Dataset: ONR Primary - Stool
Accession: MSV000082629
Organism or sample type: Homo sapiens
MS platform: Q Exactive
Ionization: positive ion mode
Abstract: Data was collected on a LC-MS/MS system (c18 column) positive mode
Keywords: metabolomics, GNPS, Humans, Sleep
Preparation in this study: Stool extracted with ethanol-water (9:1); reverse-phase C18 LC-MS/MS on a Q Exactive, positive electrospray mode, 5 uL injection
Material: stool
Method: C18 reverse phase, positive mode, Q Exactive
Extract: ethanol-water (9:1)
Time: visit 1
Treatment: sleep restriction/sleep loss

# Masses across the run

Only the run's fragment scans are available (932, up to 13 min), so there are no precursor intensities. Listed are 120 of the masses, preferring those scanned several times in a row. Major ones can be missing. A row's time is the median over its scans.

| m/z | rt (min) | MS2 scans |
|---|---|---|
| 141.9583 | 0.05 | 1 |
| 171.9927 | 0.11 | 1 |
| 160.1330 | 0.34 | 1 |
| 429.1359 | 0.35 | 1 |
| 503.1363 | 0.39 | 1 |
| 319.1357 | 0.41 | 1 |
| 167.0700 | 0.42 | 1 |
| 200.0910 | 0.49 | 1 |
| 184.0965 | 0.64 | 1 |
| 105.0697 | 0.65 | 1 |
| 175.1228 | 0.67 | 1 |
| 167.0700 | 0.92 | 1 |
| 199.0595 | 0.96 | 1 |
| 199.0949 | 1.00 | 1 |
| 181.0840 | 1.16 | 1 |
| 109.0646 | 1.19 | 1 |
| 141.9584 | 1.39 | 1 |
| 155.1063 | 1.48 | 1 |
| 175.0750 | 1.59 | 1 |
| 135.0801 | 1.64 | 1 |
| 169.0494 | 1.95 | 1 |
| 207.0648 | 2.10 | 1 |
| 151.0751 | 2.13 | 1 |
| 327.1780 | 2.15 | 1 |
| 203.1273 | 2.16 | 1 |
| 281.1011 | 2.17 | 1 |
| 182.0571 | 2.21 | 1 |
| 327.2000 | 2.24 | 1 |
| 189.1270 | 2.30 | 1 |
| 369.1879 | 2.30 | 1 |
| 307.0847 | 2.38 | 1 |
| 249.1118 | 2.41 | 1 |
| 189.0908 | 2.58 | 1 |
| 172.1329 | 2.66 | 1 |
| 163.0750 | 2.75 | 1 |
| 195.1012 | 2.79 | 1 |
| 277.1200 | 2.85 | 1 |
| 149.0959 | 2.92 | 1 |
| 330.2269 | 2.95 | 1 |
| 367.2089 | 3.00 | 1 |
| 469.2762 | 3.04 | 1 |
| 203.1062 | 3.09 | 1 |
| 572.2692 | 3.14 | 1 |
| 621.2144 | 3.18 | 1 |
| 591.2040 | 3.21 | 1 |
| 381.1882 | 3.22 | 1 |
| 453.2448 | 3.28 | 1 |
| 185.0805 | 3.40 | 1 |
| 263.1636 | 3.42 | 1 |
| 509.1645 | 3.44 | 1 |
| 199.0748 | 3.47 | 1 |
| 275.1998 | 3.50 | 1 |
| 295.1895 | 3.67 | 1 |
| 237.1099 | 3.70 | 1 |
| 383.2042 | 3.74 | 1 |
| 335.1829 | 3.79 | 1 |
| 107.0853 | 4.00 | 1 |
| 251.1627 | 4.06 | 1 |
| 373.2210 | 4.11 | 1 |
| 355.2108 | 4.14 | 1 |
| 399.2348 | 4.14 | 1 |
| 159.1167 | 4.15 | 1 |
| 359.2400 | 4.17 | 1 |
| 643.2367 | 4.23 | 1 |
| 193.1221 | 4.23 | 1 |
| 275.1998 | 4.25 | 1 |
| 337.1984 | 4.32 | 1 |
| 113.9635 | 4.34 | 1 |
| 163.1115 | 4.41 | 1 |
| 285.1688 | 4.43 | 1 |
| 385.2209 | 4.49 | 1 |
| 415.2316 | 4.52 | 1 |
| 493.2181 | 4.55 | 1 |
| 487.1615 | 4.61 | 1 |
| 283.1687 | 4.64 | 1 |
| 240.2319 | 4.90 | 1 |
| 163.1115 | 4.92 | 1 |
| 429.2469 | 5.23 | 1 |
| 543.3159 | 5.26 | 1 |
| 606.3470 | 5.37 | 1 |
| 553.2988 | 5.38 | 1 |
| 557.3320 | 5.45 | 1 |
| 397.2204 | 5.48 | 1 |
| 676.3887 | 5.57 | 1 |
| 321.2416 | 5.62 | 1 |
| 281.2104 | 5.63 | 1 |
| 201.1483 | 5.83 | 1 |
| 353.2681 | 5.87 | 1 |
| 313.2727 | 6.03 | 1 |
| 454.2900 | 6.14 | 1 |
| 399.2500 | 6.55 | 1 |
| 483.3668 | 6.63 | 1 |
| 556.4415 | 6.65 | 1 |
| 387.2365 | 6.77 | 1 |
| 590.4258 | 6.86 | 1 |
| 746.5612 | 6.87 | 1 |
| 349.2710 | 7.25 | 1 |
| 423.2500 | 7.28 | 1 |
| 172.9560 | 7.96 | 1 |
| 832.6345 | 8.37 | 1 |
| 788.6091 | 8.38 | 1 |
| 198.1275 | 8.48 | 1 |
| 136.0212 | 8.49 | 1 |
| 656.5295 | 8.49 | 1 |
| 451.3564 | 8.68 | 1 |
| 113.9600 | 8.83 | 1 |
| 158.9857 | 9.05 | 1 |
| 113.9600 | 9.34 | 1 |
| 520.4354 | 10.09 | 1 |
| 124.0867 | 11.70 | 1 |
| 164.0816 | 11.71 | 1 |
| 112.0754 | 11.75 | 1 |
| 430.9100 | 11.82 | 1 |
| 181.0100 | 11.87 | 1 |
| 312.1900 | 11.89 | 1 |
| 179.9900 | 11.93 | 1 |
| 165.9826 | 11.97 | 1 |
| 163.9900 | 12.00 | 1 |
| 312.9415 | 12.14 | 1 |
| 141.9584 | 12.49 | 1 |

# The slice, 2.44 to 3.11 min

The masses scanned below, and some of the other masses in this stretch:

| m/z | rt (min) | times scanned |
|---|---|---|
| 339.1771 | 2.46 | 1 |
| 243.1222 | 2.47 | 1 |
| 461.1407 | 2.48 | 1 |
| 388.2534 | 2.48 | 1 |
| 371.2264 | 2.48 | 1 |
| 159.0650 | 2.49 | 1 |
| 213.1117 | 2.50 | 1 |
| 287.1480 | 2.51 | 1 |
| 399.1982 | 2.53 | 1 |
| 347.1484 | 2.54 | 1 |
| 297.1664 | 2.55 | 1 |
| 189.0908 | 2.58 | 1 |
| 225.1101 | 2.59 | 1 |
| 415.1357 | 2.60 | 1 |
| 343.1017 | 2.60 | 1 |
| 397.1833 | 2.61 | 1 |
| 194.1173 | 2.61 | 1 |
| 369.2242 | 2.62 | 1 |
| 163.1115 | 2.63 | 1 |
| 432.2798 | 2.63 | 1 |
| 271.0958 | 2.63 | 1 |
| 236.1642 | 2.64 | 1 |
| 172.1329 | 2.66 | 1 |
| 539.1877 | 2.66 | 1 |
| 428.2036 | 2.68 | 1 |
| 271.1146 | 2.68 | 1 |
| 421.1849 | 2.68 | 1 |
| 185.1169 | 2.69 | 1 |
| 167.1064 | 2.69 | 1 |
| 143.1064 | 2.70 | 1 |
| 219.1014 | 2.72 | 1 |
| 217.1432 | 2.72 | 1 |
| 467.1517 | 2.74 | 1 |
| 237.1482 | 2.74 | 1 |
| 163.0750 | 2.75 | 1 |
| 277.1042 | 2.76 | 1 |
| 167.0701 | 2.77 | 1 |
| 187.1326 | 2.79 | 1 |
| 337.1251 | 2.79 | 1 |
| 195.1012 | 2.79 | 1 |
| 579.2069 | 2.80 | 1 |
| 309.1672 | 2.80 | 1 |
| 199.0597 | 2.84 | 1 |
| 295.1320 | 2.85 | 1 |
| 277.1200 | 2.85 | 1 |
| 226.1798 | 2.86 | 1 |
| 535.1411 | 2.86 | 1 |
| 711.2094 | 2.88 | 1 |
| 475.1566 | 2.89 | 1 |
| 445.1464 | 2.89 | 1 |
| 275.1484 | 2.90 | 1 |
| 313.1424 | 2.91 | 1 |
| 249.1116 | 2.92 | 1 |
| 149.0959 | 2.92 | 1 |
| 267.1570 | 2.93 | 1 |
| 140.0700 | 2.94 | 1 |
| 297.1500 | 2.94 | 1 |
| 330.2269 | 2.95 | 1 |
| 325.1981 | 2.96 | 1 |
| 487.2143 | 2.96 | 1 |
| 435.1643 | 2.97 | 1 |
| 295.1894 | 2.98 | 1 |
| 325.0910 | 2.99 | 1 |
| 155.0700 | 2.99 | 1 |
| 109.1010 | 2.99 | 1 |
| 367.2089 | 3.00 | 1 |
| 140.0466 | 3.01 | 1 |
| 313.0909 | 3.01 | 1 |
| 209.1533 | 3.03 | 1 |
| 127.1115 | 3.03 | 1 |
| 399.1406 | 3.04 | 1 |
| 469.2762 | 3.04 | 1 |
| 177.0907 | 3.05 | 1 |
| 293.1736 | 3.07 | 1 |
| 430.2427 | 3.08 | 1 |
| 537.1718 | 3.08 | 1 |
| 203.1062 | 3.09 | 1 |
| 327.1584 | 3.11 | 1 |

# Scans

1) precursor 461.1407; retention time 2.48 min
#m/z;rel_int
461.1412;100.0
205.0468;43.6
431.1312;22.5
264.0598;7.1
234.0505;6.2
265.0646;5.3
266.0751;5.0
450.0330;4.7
Ion C21H26NaO10+, likely [M+Na]+ of C21H26O10; structure open.
Peaks: 205.0468 C9H10NaO4+; 234.0505 C10H11NaO5+•; 264.0598 C11H13NaO6+•; 266.0751 C11H15NaO6+•; 431.1312 C20H24NaO9+ (loss of CH2O); 461.1412 precursor

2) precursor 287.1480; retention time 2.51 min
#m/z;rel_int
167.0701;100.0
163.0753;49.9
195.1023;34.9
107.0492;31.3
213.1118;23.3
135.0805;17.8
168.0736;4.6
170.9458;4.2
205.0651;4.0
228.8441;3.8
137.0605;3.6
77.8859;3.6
Tentatively COc1cc(CCCO)cc(OC)c1OC(CO)CO (C14H22O6, [M+H]+). Class: Benzene and substituted derivatives.
Ranked candidates for C14H22O6 [M+H]+: 67% COc1cc(CCCO)cc(OC)c1OC(CO)CO; 33% other
Peaks: 107.0492 C7H7O+; 135.0805 C9H11O+; 167.0701 C9H11O3+; 195.1023 C11H15O3+ (loss of C3H8O3); 213.1118 C11H17O4+ (loss of C3H6O2)

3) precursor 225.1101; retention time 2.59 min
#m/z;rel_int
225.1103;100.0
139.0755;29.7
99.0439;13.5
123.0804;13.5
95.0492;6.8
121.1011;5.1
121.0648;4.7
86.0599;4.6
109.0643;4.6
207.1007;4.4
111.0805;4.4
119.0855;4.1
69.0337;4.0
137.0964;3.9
Mass differences fit H2O to 207.1007. By mass alone: 123.0804 C8H11O+, 121.1011 C9H13+, 121.0648 C8H9O+, 111.0805 C7H11O+, 109.0643 C7H9O+, 99.0439 C5H7O2+, 86.0599 C4H8NO+, 69.0337 C4H5O+.

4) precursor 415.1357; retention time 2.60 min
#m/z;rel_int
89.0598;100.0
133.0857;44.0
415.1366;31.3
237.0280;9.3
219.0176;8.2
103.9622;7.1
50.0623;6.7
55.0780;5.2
Tentative composition C20H24NaO8+. This ion alone may not settle the call.
Peaks: 89.0598 C4H9O2+; 133.0857 C6H13O3+; 415.1366 precursor

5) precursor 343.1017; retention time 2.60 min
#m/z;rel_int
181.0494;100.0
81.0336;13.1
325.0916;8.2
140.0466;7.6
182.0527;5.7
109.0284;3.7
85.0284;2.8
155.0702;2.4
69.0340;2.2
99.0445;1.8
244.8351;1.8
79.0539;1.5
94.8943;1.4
[M+H-H2O]+ of C15H20O10; a weak lead is COc1cc(C(=O)OCC2OC(O)C(O)C(O)C2O)cc(OC)c1O or something close to it. Class: Tannins.
Peaks: 81.0336 C5H5O+; 181.0494 C9H9O4+; 325.0916 C15H17O8+ (loss of H2O)

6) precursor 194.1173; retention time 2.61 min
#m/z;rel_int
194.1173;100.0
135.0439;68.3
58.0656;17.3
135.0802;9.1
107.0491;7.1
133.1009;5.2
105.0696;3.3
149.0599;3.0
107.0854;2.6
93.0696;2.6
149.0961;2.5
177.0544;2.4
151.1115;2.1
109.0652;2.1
Ion C11H16NO2+, likely [M]+ of C11H16NO2; structure open.
Ranked candidates for C11H16NO2 [M]+: 51% (4-carboxyphenyl)methyl-trimethylazanium, C[N+](C)(C)Cc1ccc(C(=O)O)cc1; 6% (3-carboxyphenyl)methyl-trimethylazanium, C[N+](C)(C)Cc1cccc(C(=O)O)c1; 43% other
Peaks: 58.0656 C3H8N+; 105.0696 C8H9+ (loss of C3H7NO2); 107.0491 C7H7O+ (loss of C4H9NO); 133.1009 C10H13+ (loss of CH3NO2); 135.0439 C8H7O2+ (loss of C3H9N); 135.0802 C9H11O+ (loss of C2H5NO); 149.0599 C9H9O2+ (loss of C2H7N); 194.1173 precursor

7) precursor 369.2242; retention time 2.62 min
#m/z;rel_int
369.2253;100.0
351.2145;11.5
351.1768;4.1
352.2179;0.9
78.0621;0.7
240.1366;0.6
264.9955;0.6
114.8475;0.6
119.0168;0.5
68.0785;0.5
Tentative composition C18H34NaO6+. A better scan would help confirm this.
Peaks: 351.2145 C18H32NaO5+ (loss of H2O); 369.2253 precursor

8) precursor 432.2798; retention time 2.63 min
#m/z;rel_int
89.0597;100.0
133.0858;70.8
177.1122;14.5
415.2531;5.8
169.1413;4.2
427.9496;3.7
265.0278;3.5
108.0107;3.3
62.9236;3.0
[M+NH4]+ of C18H38O10, probably Nonaethylene glycol, OCCOCCOCCOCCOCCOCCOCCOCCOCCO. Class: Organooxygen compounds.
Ranked candidates for C18H38O10 [M+NH4]+: 87% Nonaethylene glycol, OCCOCCOCCOCCOCCOCCOCCOCCOCCO; 13% other
Peaks: 89.0597 C4H9O2+ (*CCOCCO); 133.0858 C6H13O3+ (*CCOCCOCCO); 177.1122 C8H17O4+ (*CCOCCOCCOCCO); 415.2531 C18H39O10+ (loss of NH3)

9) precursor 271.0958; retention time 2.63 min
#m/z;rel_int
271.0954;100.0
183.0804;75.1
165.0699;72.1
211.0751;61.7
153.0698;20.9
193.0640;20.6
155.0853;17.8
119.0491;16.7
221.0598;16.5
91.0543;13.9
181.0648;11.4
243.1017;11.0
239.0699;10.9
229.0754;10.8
[M+H]+ of C16H14O4; a weak lead is COc1cc(C=Cc2ccc(O)c(C=O)c2)ccc1O or something close to it. Class: Stilbenes.
Ranked candidates for C16H14O4 [M+H]+: 12% COc1cc(C=Cc2ccc(O)c(C=O)c2)ccc1O; 5% COc1cc(C=Cc2ccc(O)cc2)cc(C=O)c1O (in silico); 83% other
Peaks: 91.0543 C7H7+; 119.0491 C8H7O+; 153.0698 C12H9+; 155.0853 C12H11+; 165.0699 C13H9+; 181.0648 C13H9O+ (loss of C3H6O3); 183.0804 C13H11O+ (loss of C3H4O3); 193.0640 C14H9O+ (loss of C2H6O3); 211.0751 C14H11O2+ (loss of C2H4O2); 221.0598 C15H9O2+; 239.0699 C15H11O3+ (loss of CH4O); 243.1017 C15H15O3+ (loss of CO); 271.0954 precursor

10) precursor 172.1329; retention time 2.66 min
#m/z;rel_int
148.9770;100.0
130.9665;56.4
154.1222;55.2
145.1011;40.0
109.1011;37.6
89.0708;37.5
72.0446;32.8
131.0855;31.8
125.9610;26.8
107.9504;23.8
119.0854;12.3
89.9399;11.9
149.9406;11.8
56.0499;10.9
Tentative composition C9H18NO2+. Much of the strong signal is not assigned to this ion.

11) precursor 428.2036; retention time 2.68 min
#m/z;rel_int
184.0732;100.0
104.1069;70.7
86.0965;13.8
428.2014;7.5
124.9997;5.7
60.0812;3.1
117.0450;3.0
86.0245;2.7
Likely the lipid LPC 9:1;O2 (C17H34NO9P, [M+H]+).
Peaks: 86.0965 C5H12N+; 104.1069 C5H14NO+; 124.9997 C2H6O4P+; 184.0732 C5H15NO4P+; 428.2014 precursor

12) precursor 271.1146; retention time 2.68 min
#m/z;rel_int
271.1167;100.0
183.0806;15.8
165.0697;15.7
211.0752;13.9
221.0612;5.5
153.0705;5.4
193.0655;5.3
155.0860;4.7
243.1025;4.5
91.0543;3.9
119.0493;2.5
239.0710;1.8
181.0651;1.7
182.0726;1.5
Reads as calcium adduct ion (CaC11H23N2OS+).

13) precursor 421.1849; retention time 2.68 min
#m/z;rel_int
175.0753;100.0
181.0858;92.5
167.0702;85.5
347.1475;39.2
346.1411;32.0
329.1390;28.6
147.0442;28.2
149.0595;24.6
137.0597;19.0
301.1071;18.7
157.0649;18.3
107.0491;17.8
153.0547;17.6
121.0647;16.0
Ion C22H29O8+, likely [M+H]+ of C22H28O8; structure open.
Peaks: 107.0491 C7H7O+; 121.0647 C8H9O+; 137.0597 C8H9O2+; 147.0442 C9H7O2+; 149.0595 C9H9O2+; 153.0547 C8H9O3+; 157.0649 C11H9O+; 167.0702 C9H11O3+; 175.0753 C11H11O2+; 181.0858 C10H13O3+; 301.1071 C17H17O5+; 329.1390 C19H21O5+ (loss of C3H8O3); 346.1411 C19H22O6+•

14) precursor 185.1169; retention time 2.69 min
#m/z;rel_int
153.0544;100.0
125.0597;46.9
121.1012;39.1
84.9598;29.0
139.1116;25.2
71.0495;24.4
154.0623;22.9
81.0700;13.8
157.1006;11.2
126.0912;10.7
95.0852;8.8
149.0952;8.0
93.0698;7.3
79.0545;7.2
Ion C10H17O3+, likely [M+H]+ of C10H16O3; structure open.

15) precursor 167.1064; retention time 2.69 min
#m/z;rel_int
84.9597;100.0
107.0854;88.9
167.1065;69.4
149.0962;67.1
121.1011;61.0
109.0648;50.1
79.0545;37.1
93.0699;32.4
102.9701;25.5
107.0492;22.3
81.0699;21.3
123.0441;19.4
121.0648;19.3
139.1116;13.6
Ion formula C10H15O2+; adduct and structure open.
Peaks: 79.0545 C6H7+ (loss of C4H8O2); 81.0699 C6H9+ (loss of C4H6O2); 93.0699 C7H9+ (loss of C3H6O2); 107.0492 C7H7O+ (loss of C3H8O); 107.0854 C8H11+ (loss of C2H4O2); 109.0648 C7H9O+ (loss of C3H6O); 121.0648 C8H9O+ (loss of C2H6O); 121.1011 C9H13+ (loss of CH2O2); 123.0441 C7H7O2+ (loss of C3H8); 139.1116 C9H15O+ (loss of CO); 149.0962 C10H13O+ (loss of H2O); 167.1065 precursor

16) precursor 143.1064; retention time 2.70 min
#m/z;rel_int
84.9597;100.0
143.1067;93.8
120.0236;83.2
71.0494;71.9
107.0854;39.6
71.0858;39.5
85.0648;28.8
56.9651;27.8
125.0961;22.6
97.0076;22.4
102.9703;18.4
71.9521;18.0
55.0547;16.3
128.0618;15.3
Ion formula C8H15O2+; adduct and structure open.

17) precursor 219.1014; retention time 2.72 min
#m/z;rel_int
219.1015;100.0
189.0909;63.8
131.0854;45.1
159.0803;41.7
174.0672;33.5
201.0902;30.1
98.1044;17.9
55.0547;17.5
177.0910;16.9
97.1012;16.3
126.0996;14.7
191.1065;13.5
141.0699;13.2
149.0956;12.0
Ion formula C13H15O3+; adduct and structure open. A better scan would help confirm this.
Peaks: 55.0547 C4H7+; 131.0854 C10H11+ (loss of C3H4O3); 141.0699 C11H9+ (loss of C2H6O3); 149.0956 C10H13O+ (loss of C3H2O2); 159.0803 C11H11O+ (loss of C2H4O2); 174.0672 C11H10O2+•; 177.0910 C11H13O2+ (loss of C2H2O); 189.0909 C12H13O2+ (loss of CH2O); 191.1065 C12H15O2+ (loss of CO); 201.0902 C13H13O2+ (loss of H2O); 219.1015 precursor

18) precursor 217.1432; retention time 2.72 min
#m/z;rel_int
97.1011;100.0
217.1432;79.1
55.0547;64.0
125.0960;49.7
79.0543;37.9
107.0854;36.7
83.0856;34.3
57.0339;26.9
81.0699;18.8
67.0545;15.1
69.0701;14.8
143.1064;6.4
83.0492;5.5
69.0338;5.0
Tentatively the lipid MG 8:0;O (C11H22O5, [M+H-H2O]+).
Peaks: 55.0547 C4H7+; 57.0339 C3H5O+; 67.0545 C5H7+; 69.0338 C4H5O+; 69.0701 C5H9+; 79.0543 C6H7+; 81.0699 C6H9+; 83.0492 C5H7O+; 83.0856 C6H11+; 97.1011 C7H13+; 107.0854 C8H11+; 125.0960 C8H13O+ (loss of C3H8O3); 143.1064 C8H15O2+ (loss of C3H6O2); 217.1432 precursor

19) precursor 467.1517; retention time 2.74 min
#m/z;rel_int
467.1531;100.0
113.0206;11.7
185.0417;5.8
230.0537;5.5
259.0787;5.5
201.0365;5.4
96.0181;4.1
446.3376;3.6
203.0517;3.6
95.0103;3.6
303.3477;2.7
Ion C20H28NaO11+, likely [M+Na]+ of C20H28O11; structure open.
Ranked candidates for C20H28O11 [M+Na]+: 11% COC(=O)C=Cc1ccc(OC(CO)COC2OC(CO)C(O)C(O)C2O)c(OC)c1 (in silico); 89% other
Peaks: 95.0103 C3H4NaO2+; 113.0206 C3H6NaO3+; 185.0417 C6H10NaO5+; 201.0365 C6H10NaO6+; 203.0517 C6H12NaO6+; 259.0787 C9H16NaO7+; 467.1531 precursor

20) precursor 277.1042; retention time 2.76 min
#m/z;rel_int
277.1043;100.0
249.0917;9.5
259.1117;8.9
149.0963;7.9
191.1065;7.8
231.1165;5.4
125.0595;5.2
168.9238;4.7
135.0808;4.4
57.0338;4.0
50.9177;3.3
Ion formula C13H18NaO5+; adduct and structure open. A better scan would help confirm this.

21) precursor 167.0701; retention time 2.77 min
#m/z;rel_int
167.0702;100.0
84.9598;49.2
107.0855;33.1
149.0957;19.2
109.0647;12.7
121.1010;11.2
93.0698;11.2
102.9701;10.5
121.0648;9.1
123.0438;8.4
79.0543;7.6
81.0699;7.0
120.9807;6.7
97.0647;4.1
Ion formula C9H11O3+; adduct and structure open. Possibly formed in the source.

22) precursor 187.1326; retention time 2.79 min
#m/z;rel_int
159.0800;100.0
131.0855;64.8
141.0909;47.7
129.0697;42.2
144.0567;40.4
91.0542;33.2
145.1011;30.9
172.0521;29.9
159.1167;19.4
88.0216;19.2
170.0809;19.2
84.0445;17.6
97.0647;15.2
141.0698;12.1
Ion formula C10H19O3+; adduct and structure open. A better scan would help confirm this.

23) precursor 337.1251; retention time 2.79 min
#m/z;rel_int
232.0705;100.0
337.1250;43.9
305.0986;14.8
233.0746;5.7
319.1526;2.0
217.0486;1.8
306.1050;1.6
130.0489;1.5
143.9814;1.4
Ion C15H22NaO7+, likely [M+Na]+ of C15H22O7; structure open.
Ranked candidates for C15H22O7 [M+Na]+: 18% COc1cc(C=CCO)cc(OC)c1OC(CO)C(O)CO (in silico); 82% other
Peaks: 232.0705 C11H13NaO4+•; 305.0986 C14H18NaO6+ (loss of CH4O); 337.1250 precursor

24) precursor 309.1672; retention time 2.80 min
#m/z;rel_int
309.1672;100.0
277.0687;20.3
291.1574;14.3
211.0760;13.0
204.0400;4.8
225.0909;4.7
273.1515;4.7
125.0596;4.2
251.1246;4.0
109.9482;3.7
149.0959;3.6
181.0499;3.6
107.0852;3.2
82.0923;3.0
Tentative composition C15H26NaO5+. A better scan would help confirm this.

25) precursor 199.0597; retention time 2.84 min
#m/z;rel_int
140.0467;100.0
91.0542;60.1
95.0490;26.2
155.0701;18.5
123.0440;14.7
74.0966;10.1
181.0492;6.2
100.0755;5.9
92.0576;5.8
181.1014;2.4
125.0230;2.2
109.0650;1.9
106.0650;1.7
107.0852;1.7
Tentatively Syringic acid, COc1cc(C(=O)O)cc(OC)c1O (C9H10O5, [M+H]+). Class: Benzene and substituted derivatives.
Ranked candidates for C9H10O5 [M+H]+: 56% Syringic acid, COc1cc(C(=O)O)cc(OC)c1O; 5% 3-Hydroxy-4,5-dimethoxybenzoic acid, COc1cc(C(=O)O)cc(O)c1OC; 39% other
Peaks: 91.0542 C7H7+; 95.0490 C6H7O+; 123.0440 C7H7O2+ (loss of C2H4O3); 140.0467 C7H8O3+•; 155.0701 C8H11O3+ (loss of CO2); 181.0492 C9H9O4+ (loss of H2O)

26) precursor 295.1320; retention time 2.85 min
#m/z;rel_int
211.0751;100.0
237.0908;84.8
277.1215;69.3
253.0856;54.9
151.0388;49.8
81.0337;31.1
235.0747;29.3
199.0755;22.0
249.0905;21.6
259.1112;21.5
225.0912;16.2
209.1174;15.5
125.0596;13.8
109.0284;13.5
Ion C19H19O3+, likely [M+H]+ of C19H18O3; structure open.
Ranked candidates for C19H18O3 [M+H]+: 31% O=C1C=CCCc2ccc(O)c(c2)-c2cc(ccc2O)CC1; 9% O=C1C=CCCCc2ccc(O)c(c2)-c2cc(ccc2O)C1; 60% other
Peaks: 81.0337 C5H5O+; 109.0284 C6H5O2+; 125.0596 C7H9O2+; 151.0388 C8H7O3+; 199.0755 C13H11O2+ (loss of C6H8O); 211.0751 C14H11O2+ (loss of C5H8O); 225.0912 C15H13O2+ (loss of C4H6O); 235.0747 C16H11O2+ (loss of C3H8O); 237.0908 C16H13O2+ (loss of C3H6O); 249.0905 C17H13O2+ (loss of C2H6O); 253.0856 C16H13O3+ (loss of C3H6); 259.1112 C19H15O+ (loss of 2 H2O); 277.1215 C19H17O2+ (loss of H2O)

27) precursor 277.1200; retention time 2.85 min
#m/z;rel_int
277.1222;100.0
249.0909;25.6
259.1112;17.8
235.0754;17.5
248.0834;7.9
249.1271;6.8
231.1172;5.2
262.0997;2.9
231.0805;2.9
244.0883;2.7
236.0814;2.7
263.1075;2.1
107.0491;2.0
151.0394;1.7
By mass alone: 107.0491 C7H7O+.

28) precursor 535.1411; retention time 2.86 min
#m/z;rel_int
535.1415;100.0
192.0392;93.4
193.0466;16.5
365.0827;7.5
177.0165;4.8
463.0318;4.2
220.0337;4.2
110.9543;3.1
[M+Na]+ of C23H28O13; a weak lead is COc1cc(C(=O)OCC2OC(Oc3c(OC)cc(O)cc3OC)C(O)C(O)C2O)cc(OC)c1O or something close to it. Class: Tannins.
Ranked candidates for C23H28O13 [M+Na]+: 19% COc1cc(C(=O)OCC2OC(Oc3c(OC)cc(O)cc3OC)C(O)C(O)C2O)cc(OC)c1O; 9% COc1cc(C(=O)OCC2OC(Oc3cc(O)c(OC)c(OC)c3)C(O)C(O)C2O)cc(OC)c1O; 6% COc1cc(OC2OC(COC(=O)c3cc(OC)c(O)c(OC)c3)C(O)C(O)C2O)cc(OC)c1O (in silico); 66% other
Peaks: 177.0165 C7H6NaO4+; 192.0392 C8H9NaO4+•; 193.0466 C8H10NaO4+; 535.1415 precursor

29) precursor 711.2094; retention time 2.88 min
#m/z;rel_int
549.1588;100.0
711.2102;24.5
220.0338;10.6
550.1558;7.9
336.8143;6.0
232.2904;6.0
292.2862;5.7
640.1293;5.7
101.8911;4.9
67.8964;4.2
Ion C30H40NaO18+, likely [M+Na]+ of C30H40O18; structure open. Class: Tannins. A better scan would help confirm this.
Ranked candidates for C30H40O18 [M+Na]+: 11% COc1cc(OC2OC(COC(=O)c3cc(OC)c(OC4OC(CO)C(O)C(O)C4O)c(OC)c3)C(O)C(O)C2O)cc(OC)c1OC (in silico); 7% COc1cc(C(=O)OCC2OC(Oc3c(OC)cc(CO)cc3OC)C(O)C(O)C2O)cc(OC)c1OC1OC(CO)C(O)C(O)C1O (in silico); 82% other
Peaks: 220.0338 C9H9NaO5+•; 711.2102 precursor

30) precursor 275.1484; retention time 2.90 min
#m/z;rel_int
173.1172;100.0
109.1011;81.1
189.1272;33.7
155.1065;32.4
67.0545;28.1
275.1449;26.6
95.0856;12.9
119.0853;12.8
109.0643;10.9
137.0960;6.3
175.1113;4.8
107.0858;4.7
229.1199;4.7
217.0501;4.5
Tentative composition C13H23O6+.
Peaks: 67.0545 C5H7+; 95.0856 C7H11+; 107.0858 C8H11+; 109.0643 C7H9O+; 109.1011 C8H13+; 119.0853 C9H11+; 137.0960 C9H13O+; 155.1065 C9H15O2+; 173.1172 C9H17O3+; 175.1113 C12H15O+

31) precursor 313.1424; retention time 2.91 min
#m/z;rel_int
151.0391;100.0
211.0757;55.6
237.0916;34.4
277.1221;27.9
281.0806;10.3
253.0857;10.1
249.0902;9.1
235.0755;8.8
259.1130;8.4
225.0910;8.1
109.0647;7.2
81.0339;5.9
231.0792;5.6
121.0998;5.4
Ion C19H21O4+, likely [M+H]+ of C19H20O4; structure open.
Peaks: 81.0339 C5H5O+; 109.0647 C7H9O+; 151.0391 C8H7O3+; 211.0757 C14H11O2+; 225.0910 C15H13O2+ (loss of C4H8O2); 235.0755 C16H11O2+; 237.0916 C16H13O2+ (loss of C3H8O2); 249.0902 C17H13O2+; 253.0857 C16H13O3+ (loss of C3H8O); 277.1221 C19H17O2+ (loss of 2 H2O)

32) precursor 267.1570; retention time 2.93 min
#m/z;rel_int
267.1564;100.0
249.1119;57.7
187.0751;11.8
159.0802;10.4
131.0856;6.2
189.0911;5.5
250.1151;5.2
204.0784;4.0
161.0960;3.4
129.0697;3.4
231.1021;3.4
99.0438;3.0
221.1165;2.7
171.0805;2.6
By mass alone: 99.0438 C5H7O2+.

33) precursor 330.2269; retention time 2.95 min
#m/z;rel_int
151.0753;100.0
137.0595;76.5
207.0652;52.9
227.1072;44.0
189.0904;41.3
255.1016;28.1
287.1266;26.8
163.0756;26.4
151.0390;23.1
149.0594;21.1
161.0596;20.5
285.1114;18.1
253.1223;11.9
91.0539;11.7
Tentative composition C17H32NO5+.
Peaks: 91.0539 C7H7+; 137.0595 C8H9O2+; 149.0594 C9H9O2+; 151.0390 C8H7O3+; 151.0753 C9H11O2+; 161.0596 C10H9O2+; 163.0756 C10H11O2+

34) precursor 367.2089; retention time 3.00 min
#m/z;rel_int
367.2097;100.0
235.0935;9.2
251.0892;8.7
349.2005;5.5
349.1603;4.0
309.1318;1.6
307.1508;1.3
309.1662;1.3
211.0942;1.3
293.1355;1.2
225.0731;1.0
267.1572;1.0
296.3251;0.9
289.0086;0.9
Ion C18H32NaO6+, likely [M+Na]+ of C18H32O6; structure open.
Peaks: 211.0942 C9H16NaO4+; 225.0731 C9H14NaO5+; 235.0935 C11H16NaO4+; 251.0892 C11H16NaO5+; 267.1572 C13H24NaO4+; 293.1355 C14H22NaO5+ (loss of C4H10O); 307.1508 C15H24NaO5+ (loss of C3H8O); 309.1662 C15H26NaO5+ (loss of C3H6O); 367.2097 precursor

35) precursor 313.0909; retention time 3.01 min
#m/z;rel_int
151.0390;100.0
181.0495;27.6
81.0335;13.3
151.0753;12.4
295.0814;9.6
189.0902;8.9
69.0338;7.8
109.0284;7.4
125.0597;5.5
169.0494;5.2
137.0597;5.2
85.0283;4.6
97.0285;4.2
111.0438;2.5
Ion formula C14H17O8+; adduct and structure open.
Peaks: 69.0338 C4H5O+; 81.0335 C5H5O+; 85.0283 C4H5O2+; 97.0285 C5H5O2+; 109.0284 C6H5O2+; 125.0597 C7H9O2+; 137.0597 C8H9O2+; 151.0390 C8H7O3+; 151.0753 C9H11O2+; 169.0494 C8H9O4+; 181.0495 C9H9O4+; 189.0902 C12H13O2+; 295.0814 C14H15O7+ (loss of H2O)

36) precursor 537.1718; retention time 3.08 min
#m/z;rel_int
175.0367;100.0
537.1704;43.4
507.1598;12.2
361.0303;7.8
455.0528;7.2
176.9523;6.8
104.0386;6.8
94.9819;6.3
Ion C27H30NaO10+, likely [M+Na]+ of C27H30O10; structure open. This ion alone may not settle the call.
Peaks: 175.0367 C8H8NaO3+; 537.1704 precursor

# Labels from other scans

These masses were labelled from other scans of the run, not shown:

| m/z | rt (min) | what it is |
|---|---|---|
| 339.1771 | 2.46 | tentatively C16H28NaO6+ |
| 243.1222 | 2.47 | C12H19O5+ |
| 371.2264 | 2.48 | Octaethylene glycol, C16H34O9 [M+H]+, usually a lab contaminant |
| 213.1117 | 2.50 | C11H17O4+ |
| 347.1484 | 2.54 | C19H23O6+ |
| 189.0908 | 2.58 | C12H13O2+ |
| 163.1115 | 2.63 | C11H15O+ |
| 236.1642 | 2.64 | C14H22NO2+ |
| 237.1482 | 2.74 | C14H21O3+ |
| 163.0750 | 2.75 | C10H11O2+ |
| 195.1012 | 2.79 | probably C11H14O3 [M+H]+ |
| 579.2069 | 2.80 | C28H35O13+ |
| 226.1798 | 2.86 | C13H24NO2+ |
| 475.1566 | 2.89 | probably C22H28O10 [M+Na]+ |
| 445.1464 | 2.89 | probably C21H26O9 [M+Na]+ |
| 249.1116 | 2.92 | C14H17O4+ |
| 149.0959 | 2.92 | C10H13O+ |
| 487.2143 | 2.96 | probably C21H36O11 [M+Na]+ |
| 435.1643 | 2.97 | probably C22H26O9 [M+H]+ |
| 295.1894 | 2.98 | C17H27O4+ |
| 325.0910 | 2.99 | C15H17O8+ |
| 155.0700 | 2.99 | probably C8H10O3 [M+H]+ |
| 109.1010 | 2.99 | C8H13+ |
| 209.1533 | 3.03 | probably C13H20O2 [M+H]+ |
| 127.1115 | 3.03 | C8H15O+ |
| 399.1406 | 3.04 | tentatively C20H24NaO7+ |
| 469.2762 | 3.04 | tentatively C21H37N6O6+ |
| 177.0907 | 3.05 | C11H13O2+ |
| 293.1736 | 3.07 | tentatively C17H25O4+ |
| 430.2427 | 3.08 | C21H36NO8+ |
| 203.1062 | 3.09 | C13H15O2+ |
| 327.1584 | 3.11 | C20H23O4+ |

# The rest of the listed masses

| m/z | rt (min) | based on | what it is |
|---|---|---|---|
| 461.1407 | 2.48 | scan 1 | probably C21H26O10 [M+Na]+ |
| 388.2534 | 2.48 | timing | probably [M+NH4]+ of the molecule that gives 371.2264 (Octaethylene glycol), usually a lab contaminant |
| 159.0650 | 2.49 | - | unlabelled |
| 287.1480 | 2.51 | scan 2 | tentatively COc1cc(CCCO)cc(OC)c1OC(CO)CO, C14H22O6 [M+H]+ |
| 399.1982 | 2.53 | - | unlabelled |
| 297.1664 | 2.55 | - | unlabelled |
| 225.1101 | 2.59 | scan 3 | unlabelled |
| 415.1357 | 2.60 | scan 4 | tentatively C20H24NaO8+ |
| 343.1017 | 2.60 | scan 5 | tentatively COc1cc(C(=O)OCC2OC(O)C(O)C(O)C2O)cc(OC)c1O or an isomer, C15H20O10 [M+H-H2O]+ |
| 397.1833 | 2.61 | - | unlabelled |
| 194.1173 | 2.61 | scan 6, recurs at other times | probably C11H16NO2 [M]+ (perhaps background, or a peak's tail) |
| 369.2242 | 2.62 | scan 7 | tentatively C18H34NaO6+ |
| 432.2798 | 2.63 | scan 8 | likely Nonaethylene glycol, C18H38O10 [M+NH4]+, usually a lab contaminant |
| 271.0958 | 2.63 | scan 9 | tentatively COc1cc(C=Cc2ccc(O)c(C=O)c2)ccc1O or an isomer, C16H14O4 [M+H]+ |
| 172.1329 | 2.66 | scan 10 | tentatively C9H18NO2+ (the spectrum may be mixed) |
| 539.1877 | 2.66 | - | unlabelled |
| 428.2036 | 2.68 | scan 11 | likely LPC 9:1;O2, C17H34NO9P [M+H]+ |
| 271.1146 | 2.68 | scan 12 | probably a calcium adduct ion |
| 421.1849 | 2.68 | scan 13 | probably C22H28O8 [M+H]+ |
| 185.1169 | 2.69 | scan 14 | probably C10H16O3 [M+H]+ |
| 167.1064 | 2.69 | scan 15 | C10H15O2+ |
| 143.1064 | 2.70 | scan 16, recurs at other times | probably C8H15O2+ (perhaps background, or a peak's tail) |
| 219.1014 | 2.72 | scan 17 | probably C13H15O3+ |
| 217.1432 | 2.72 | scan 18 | tentatively MG 8:0;O, C11H22O5 [M+H-H2O]+ |
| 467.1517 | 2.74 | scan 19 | probably C20H28O11 [M+Na]+ |
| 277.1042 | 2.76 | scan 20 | probably C13H18NaO5+ |
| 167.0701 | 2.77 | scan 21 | probably C9H11O3+ |
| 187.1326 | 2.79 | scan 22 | probably C10H19O3+ |
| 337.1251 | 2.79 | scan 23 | probably C15H22O7 [M+Na]+ |
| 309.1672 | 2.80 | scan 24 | tentatively C15H26NaO5+ |
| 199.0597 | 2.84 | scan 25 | tentatively Syringic acid, C9H10O5 [M+H]+ |
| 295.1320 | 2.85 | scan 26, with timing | probably [M+H-H2O]+ of the molecule that gives 313.1424 (C19H20O4) |
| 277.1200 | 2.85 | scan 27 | unlabelled |
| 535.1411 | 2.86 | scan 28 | tentatively COc1cc(C(=O)OCC2OC(Oc3c(OC)cc(O)cc3OC)C(O)C(O)C2O)cc(OC)c1O or an isomer, C23H28O13 [M+Na]+ |
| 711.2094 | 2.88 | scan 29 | probably C30H40O18 [M+Na]+ |
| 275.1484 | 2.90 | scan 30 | tentatively C13H23O6+ |
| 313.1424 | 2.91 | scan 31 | probably C19H20O4 [M+H]+ |
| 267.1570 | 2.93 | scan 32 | unlabelled |
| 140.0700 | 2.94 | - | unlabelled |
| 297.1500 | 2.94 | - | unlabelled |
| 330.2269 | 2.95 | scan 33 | tentatively C17H32NO5+ |
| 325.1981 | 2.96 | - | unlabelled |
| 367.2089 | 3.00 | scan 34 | probably C18H32O6 [M+Na]+ |
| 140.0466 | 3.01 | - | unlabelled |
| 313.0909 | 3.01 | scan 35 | C14H17O8+ |
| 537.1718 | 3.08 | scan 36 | probably C27H30O10 [M+Na]+ |

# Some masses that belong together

- At 2.48 min, 2 masses probably come from one molecule, Octaethylene glycol (C16H34O9), usually a lab contaminant: 371.2264 [M+H]+ and 388.2534 [M+NH4]+.
- At 2.91 min, 2 masses probably come from one molecule, C19H20O4: 313.1424 [M+H]+ and 295.1320 [M+H-H2O]+.